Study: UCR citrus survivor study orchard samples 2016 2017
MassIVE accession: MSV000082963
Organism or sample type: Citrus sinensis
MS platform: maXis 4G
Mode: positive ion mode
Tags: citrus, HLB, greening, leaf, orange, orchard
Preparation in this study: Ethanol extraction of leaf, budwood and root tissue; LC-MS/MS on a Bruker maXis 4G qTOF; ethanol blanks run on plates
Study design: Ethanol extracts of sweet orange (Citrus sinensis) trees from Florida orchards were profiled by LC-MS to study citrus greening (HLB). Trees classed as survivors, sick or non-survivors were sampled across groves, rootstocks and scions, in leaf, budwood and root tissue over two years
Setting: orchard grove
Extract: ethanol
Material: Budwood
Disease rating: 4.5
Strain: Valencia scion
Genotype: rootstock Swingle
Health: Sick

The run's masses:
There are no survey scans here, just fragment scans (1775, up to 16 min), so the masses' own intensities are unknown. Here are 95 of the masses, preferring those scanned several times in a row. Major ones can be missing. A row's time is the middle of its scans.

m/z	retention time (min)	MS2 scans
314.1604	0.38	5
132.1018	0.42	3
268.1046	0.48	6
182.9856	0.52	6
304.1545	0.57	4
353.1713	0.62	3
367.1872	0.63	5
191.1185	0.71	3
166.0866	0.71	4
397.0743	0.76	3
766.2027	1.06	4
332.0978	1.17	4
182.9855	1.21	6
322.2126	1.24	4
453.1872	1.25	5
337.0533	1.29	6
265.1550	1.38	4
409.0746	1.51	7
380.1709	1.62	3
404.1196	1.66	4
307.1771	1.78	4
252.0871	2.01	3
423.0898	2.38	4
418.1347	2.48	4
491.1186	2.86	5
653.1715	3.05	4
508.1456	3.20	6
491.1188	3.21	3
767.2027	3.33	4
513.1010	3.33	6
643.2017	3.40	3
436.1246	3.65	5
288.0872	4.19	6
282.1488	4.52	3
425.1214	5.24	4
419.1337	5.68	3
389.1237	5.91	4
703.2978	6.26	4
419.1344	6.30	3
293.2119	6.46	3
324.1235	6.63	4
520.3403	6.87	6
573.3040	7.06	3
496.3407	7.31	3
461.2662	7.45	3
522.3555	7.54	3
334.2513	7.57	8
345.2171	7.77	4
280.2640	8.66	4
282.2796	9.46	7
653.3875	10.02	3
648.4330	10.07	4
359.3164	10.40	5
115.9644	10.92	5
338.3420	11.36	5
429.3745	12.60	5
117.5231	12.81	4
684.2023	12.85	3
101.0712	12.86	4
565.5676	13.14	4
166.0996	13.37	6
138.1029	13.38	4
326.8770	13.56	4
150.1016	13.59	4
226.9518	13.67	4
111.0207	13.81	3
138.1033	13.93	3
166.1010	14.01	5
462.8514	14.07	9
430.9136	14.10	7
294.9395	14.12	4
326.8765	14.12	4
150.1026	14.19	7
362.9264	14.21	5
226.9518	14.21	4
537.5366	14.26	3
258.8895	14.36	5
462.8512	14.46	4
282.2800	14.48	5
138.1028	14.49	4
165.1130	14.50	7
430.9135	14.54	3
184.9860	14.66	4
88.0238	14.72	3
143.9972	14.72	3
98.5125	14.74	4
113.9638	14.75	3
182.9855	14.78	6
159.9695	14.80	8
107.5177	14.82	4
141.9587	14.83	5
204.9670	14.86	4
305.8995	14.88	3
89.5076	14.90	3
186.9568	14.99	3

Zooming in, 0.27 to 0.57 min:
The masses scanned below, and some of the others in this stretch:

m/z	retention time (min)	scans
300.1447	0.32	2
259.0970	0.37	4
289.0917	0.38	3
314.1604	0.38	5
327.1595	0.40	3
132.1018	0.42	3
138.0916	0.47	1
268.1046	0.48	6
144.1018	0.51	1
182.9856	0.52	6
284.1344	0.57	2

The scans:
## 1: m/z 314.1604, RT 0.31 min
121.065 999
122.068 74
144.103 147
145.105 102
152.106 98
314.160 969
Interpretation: Ion C15H24NO6+, likely [M+H]+ of C15H23NO6; structure open. Confidence 0.97.
Candidates for C15H23NO6 [M+H]+, with the chance of each:
CNCCc1ccc(OC2OC(CO)C(O)C(O)C2O)cc1 (in silico) 23%
none of these 77%
Peaks:
m/z 314.160 C15H24NO6+ precursor
m/z 152.106 C9H14NO+
m/z 144.103 C7H14NO2+
m/z 121.065 C8H9O+

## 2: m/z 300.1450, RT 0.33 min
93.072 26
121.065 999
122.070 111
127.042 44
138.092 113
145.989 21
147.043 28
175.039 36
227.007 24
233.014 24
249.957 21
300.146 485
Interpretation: Ion C14H22NO6+, likely [M+H]+ of C14H21NO6; structure open. Confidence 0.95.
Candidates for C14H21NO6 [M+H]+, with the chance of each:
NCCc1ccc(OC2OC(CO)C(O)C(O)C2O)cc1 (in silico) 15%
none of these 85%
Peaks:
m/z 300.146 C14H22NO6+ precursor
m/z 138.092 C8H12NO+
m/z 121.065 C8H9O+

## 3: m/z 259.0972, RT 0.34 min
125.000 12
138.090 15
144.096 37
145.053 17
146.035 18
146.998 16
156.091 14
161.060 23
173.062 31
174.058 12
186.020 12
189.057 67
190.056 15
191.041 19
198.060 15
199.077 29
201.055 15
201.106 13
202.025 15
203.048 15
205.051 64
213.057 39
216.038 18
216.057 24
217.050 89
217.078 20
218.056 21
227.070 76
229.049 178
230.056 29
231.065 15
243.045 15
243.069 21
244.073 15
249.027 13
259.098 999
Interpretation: Composition C15H15O4+; not identified further. This scan alone may not settle the call. Confidence 0.96.
Candidates for C15H14O4 [M+H]+, with the chance of each:
5-Methoxyseselin, COc1cc2c(c3oc(=O)ccc13)C=CC(C)(C)O2 7%
Alloxanthoxyletin, COc1cc2oc(=O)ccc2c2c1C=CC(C)(C)O2 5%
none of these 88%
Peaks:
m/z 259.098 C15H15O4+ precursor
m/z 231.065 C13H11O4+
m/z 229.049 C13H9O4+
m/z 227.070 C14H11O3+
m/z 217.050 C12H9O4+
m/z 201.055 C12H9O3+
m/z 161.060 C10H9O2+

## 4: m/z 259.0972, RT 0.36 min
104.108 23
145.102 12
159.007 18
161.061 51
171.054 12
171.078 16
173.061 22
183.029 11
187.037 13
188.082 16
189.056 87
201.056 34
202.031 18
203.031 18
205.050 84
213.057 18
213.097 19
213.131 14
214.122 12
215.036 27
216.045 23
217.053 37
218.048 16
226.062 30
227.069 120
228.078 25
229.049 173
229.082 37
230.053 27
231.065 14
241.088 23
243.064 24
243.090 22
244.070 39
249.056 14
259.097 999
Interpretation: Ion C15H15O4+, likely [M+H]+ of C15H14O4; structure open. Confidence 0.87.
Candidates for C15H14O4 [M+H]+, with the chance of each:
Xanthoxyletin, COc1c2c(cc3oc(=O)ccc13)OC(C)(C)C=C2 24%
5-Methoxyseselin, COc1cc2c(c3oc(=O)ccc13)C=CC(C)(C)O2 7%
none of these 69%
Peaks:
m/z 259.097 C15H15O4+ precursor
m/z 243.064 C14H11O4+
m/z 231.065 C13H11O4+
m/z 229.049 C13H9O4+
m/z 227.069 C14H11O3+
m/z 205.050 C11H9O4+
m/z 201.056 C12H9O3+
m/z 189.056 C11H9O3+
m/z 187.037 C11H7O3+
m/z 173.061 C11H9O2+
m/z 161.061 C10H9O2+
m/z 145.102 C11H13+

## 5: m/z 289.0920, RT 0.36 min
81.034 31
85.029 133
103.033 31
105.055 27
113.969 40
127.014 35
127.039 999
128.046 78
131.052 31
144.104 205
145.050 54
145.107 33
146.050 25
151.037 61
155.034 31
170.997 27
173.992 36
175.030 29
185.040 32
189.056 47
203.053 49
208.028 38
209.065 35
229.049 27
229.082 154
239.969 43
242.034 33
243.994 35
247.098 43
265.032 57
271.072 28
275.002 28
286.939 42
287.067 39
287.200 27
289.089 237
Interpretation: Ion formula probably C12H17O8+. Confidence 0.56.
Peaks:
m/z 289.089 C12H17O8+ precursor
m/z 203.053 C8H11O6+
m/z 151.037 C8H7O3+
m/z 145.050 C6H9O4+
m/z 127.039 C6H7O3+
m/z 85.029 C4H5O2+

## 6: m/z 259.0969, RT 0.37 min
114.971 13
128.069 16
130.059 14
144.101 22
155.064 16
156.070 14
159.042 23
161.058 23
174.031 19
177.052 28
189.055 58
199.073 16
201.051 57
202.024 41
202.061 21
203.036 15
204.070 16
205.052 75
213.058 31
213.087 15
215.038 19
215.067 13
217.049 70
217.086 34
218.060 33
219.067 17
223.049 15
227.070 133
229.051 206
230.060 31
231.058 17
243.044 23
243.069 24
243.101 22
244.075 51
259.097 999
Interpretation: Composition C15H15O4+; not identified further. This scan alone may not settle the call. Confidence 0.97.
Candidates for C15H14O4 [M+H]+, with the chance of each:
5-Methoxyseselin, COc1cc2c(c3oc(=O)ccc13)C=CC(C)(C)O2 9%
Alloxanthoxyletin, COc1cc2oc(=O)ccc2c2c1C=CC(C)(C)O2 4%
none of these 87%
Peaks:
m/z 259.097 C15H15O4+ precursor
m/z 229.051 C13H9O4+
m/z 227.070 C14H11O3+
m/z 217.086 C13H13O3+
m/z 217.049 C12H9O4+
m/z 189.055 C11H9O3+

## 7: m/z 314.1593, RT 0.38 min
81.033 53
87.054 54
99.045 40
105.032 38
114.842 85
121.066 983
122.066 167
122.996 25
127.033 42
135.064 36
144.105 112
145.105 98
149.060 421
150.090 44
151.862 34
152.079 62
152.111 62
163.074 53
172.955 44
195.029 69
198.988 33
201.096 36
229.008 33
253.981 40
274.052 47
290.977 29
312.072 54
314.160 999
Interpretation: Ion formula probably C15H24NO6+. This scan alone may not settle the call. Confidence 0.82.
Peaks:
m/z 314.160 C15H24NO6+ precursor
m/z 163.074 C10H11O2+
m/z 150.090 C9H12NO+
m/z 149.060 C9H9O2+
m/z 121.066 C8H9O+
m/z 81.033 C5H5O+

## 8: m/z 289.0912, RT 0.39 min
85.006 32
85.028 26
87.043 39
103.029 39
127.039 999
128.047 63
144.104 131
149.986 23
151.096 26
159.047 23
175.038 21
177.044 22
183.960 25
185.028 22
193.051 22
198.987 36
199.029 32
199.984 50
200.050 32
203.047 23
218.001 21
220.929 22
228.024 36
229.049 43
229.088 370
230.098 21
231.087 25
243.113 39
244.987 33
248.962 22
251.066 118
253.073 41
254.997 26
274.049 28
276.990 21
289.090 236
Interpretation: Ion formula probably C12H17O8+. Confidence 0.56.
Peaks:
m/z 289.090 C12H17O8+ precursor
m/z 127.039 C6H7O3+

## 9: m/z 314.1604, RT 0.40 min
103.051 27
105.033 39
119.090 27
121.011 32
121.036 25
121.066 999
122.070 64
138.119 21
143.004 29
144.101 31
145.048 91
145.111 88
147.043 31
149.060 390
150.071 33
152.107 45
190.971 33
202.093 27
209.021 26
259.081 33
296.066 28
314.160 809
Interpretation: Composition C15H24NO6+; not identified further. This scan alone may not settle the call. Confidence 0.94.
Peaks:
m/z 314.160 C15H24NO6+ precursor
m/z 152.107 C9H14NO+
m/z 149.060 C9H9O2+
m/z 145.048 C6H9O4+
m/z 121.066 C8H9O+

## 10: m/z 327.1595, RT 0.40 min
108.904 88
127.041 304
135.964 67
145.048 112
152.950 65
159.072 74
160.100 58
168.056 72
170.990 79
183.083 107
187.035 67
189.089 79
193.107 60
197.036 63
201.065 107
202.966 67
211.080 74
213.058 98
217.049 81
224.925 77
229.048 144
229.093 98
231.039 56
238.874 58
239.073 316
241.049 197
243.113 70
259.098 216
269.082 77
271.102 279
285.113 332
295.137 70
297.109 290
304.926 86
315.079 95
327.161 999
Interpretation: Ion C20H23O4+, likely [M+H]+ of C20H22O4; structure open.

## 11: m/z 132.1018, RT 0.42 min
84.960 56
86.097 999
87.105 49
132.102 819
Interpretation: [M+H]+ of C6H13NO2; a weak lead is Leucine, CC(C)CC(N)C(=O)O or something close to it. Confidence 0.60. Class: Carboxylic acids and derivatives.
Peaks:
m/z 132.102 C6H14NO2+ precursor
m/z 86.097 C5H12N+

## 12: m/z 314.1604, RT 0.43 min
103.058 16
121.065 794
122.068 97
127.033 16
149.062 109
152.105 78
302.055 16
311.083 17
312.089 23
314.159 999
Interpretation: Composition C15H24NO6+; not identified further. This scan alone may not settle the call. Confidence 0.93.
Peaks:
m/z 314.159 C15H24NO6+ precursor
m/z 152.105 C9H14NO+
m/z 121.065 C8H9O+

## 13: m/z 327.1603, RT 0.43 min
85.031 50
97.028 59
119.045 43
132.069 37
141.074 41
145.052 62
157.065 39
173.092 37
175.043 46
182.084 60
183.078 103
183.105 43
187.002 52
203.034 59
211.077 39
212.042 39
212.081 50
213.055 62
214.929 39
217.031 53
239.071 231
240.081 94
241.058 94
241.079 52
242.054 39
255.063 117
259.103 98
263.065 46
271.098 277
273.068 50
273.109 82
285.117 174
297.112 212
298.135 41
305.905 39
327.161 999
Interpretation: Composition C20H23O4+; not identified further. This scan alone may not settle the call.

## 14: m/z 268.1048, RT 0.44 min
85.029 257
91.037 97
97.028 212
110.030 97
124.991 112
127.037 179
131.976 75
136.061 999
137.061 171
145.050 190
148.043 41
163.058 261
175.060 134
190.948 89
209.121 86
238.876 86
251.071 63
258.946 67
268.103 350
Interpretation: [M+H]+ of C10H13N5O4; a weak lead is Adenosine, Nc1ncnc2c1ncn2C1OC(CO)C(O)C1O or something close to it. Confidence 0.63.
Candidates for C10H13N5O4 [M+H]+, with the chance of each:
Adenosine, Nc1ncnc2c1ncn2C1OC(CO)C(O)C1O 21%
none of these 79%
Peaks:
m/z 268.103 C10H14N5O4+ precursor
m/z 175.060 C8H7N4O+
m/z 97.028 C5H5O2+
m/z 85.029 C4H5O2+

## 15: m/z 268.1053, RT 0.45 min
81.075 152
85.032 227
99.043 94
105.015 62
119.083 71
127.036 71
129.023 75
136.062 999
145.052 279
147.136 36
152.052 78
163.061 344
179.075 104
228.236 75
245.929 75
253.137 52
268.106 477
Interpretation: Ion C10H14N5O4+, likely [M+H]+ of C10H13N5O4; structure open. This scan alone may not settle the call. Confidence 0.87.
Candidates for C10H13N5O4 [M+H]+, with the chance of each:
Adenosine, Nc1ncnc2c1ncn2C1OC(CO)C(O)C1O 14%
2-(hydroxymethyl)-5-(2-imino-1H-purin-9-yl)oxolane-3,4-diol, N=c1nc2c(c[nH]1)ncn2C1OC(CO)C(O)C1O 5%
2-(6-aminopurin-9-yl)-5-(hydroxymethyl)oxolane-2,3-diol, Nc1ncnc2c1ncn2C1(O)OC(CO)CC1O 3%
none of these 78%
Peaks:
m/z 268.106 C10H14N5O4+ precursor
m/z 163.061 C7H7N4O+
m/z 145.052 C7H5N4+
m/z 136.062 C5H6N5+
m/z 99.043 C5H7O2+

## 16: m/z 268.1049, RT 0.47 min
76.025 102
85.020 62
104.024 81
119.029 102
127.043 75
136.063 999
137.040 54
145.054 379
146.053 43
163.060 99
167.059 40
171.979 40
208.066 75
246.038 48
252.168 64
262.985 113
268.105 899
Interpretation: Ion C10H14N5O4+, likely [M+H]+ of C10H13N5O4; structure open. This scan alone may not settle the call. Confidence 0.87.
Candidates for C10H13N5O4 [M+H]+, with the chance of each:
Adenosine, Nc1ncnc2c1ncn2C1OC(CO)C(O)C1O 14%
2-(hydroxymethyl)-5-(2-imino-1H-purin-9-yl)oxolane-3,4-diol, N=c1nc2c(c[nH]1)ncn2C1OC(CO)C(O)C1O 5%
2-(6-aminopurin-9-yl)-5-(hydroxymethyl)oxolane-2,3-diol, Nc1ncnc2c1ncn2C1(O)OC(CO)CC1O 3%
none of these 78%
Peaks:
m/z 268.105 C10H14N5O4+ precursor
m/z 163.060 C7H7N4O+

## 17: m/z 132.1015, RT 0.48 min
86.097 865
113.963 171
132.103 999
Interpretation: Ion C6H14NO2+, likely [M+H]+ of C6H13NO2; structure open. Confidence 0.89.
Candidates for C6H13NO2 [M+H]+, with the chance of each:
Leucine, CC(C)CC(N)C(=O)O 14%
Isoleucine, CCC(C)C(N)C(=O)O 5%
none of these 81%
Peaks:
m/z 132.103 C6H14NO2+ precursor
m/z 86.097 C5H12N+

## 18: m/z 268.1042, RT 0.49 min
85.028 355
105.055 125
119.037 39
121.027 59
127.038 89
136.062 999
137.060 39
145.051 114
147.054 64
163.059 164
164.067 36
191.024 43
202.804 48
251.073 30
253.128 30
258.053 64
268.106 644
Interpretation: Losses from the precursor: C5H8O4 to 136.062. Candidate ion formulas, none certain: C9H18NO8+ 0.09.

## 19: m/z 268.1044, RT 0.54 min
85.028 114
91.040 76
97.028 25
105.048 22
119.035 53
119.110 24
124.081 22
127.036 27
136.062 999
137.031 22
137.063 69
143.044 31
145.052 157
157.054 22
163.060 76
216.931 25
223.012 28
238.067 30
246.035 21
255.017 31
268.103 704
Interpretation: [M+H]+ of C10H13N5O4; best candidate, uncertain: Adenosine, Nc1ncnc2c1ncn2C1OC(CO)C(O)C1O. Confidence 0.50.
Candidates for C10H13N5O4 [M+H]+, with the chance of each:
Adenosine, Nc1ncnc2c1ncn2C1OC(CO)C(O)C1O 50%
none of these 50%
Peaks:
m/z 268.103 C10H14N5O4+ precursor
m/z 163.060 C7H7N4O+
m/z 136.062 C5H6N5+
m/z 91.040 C3H7O3+
m/z 85.028 C4H5O2+

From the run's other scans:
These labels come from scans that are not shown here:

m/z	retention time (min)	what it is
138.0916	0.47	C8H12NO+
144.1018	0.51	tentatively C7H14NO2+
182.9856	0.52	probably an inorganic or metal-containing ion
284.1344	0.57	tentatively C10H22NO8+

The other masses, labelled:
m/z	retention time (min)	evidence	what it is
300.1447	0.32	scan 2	probably C14H21NO6 [M+H]+
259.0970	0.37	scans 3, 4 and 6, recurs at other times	probably C15H14O4 [M+H]+ (perhaps background, or a peak's tail)
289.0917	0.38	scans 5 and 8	tentatively C12H17O8+
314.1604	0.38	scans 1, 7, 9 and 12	probably C15H23NO6 [M+H]+
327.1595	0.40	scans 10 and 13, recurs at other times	probably C20H22O4 [M+H]+ (perhaps background, or a peak's tail)
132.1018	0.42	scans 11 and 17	tentatively Leucine or an isomer, C6H13NO2 [M+H]+
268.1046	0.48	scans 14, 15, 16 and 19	tentatively Adenosine or an isomer, C10H13N5O4 [M+H]+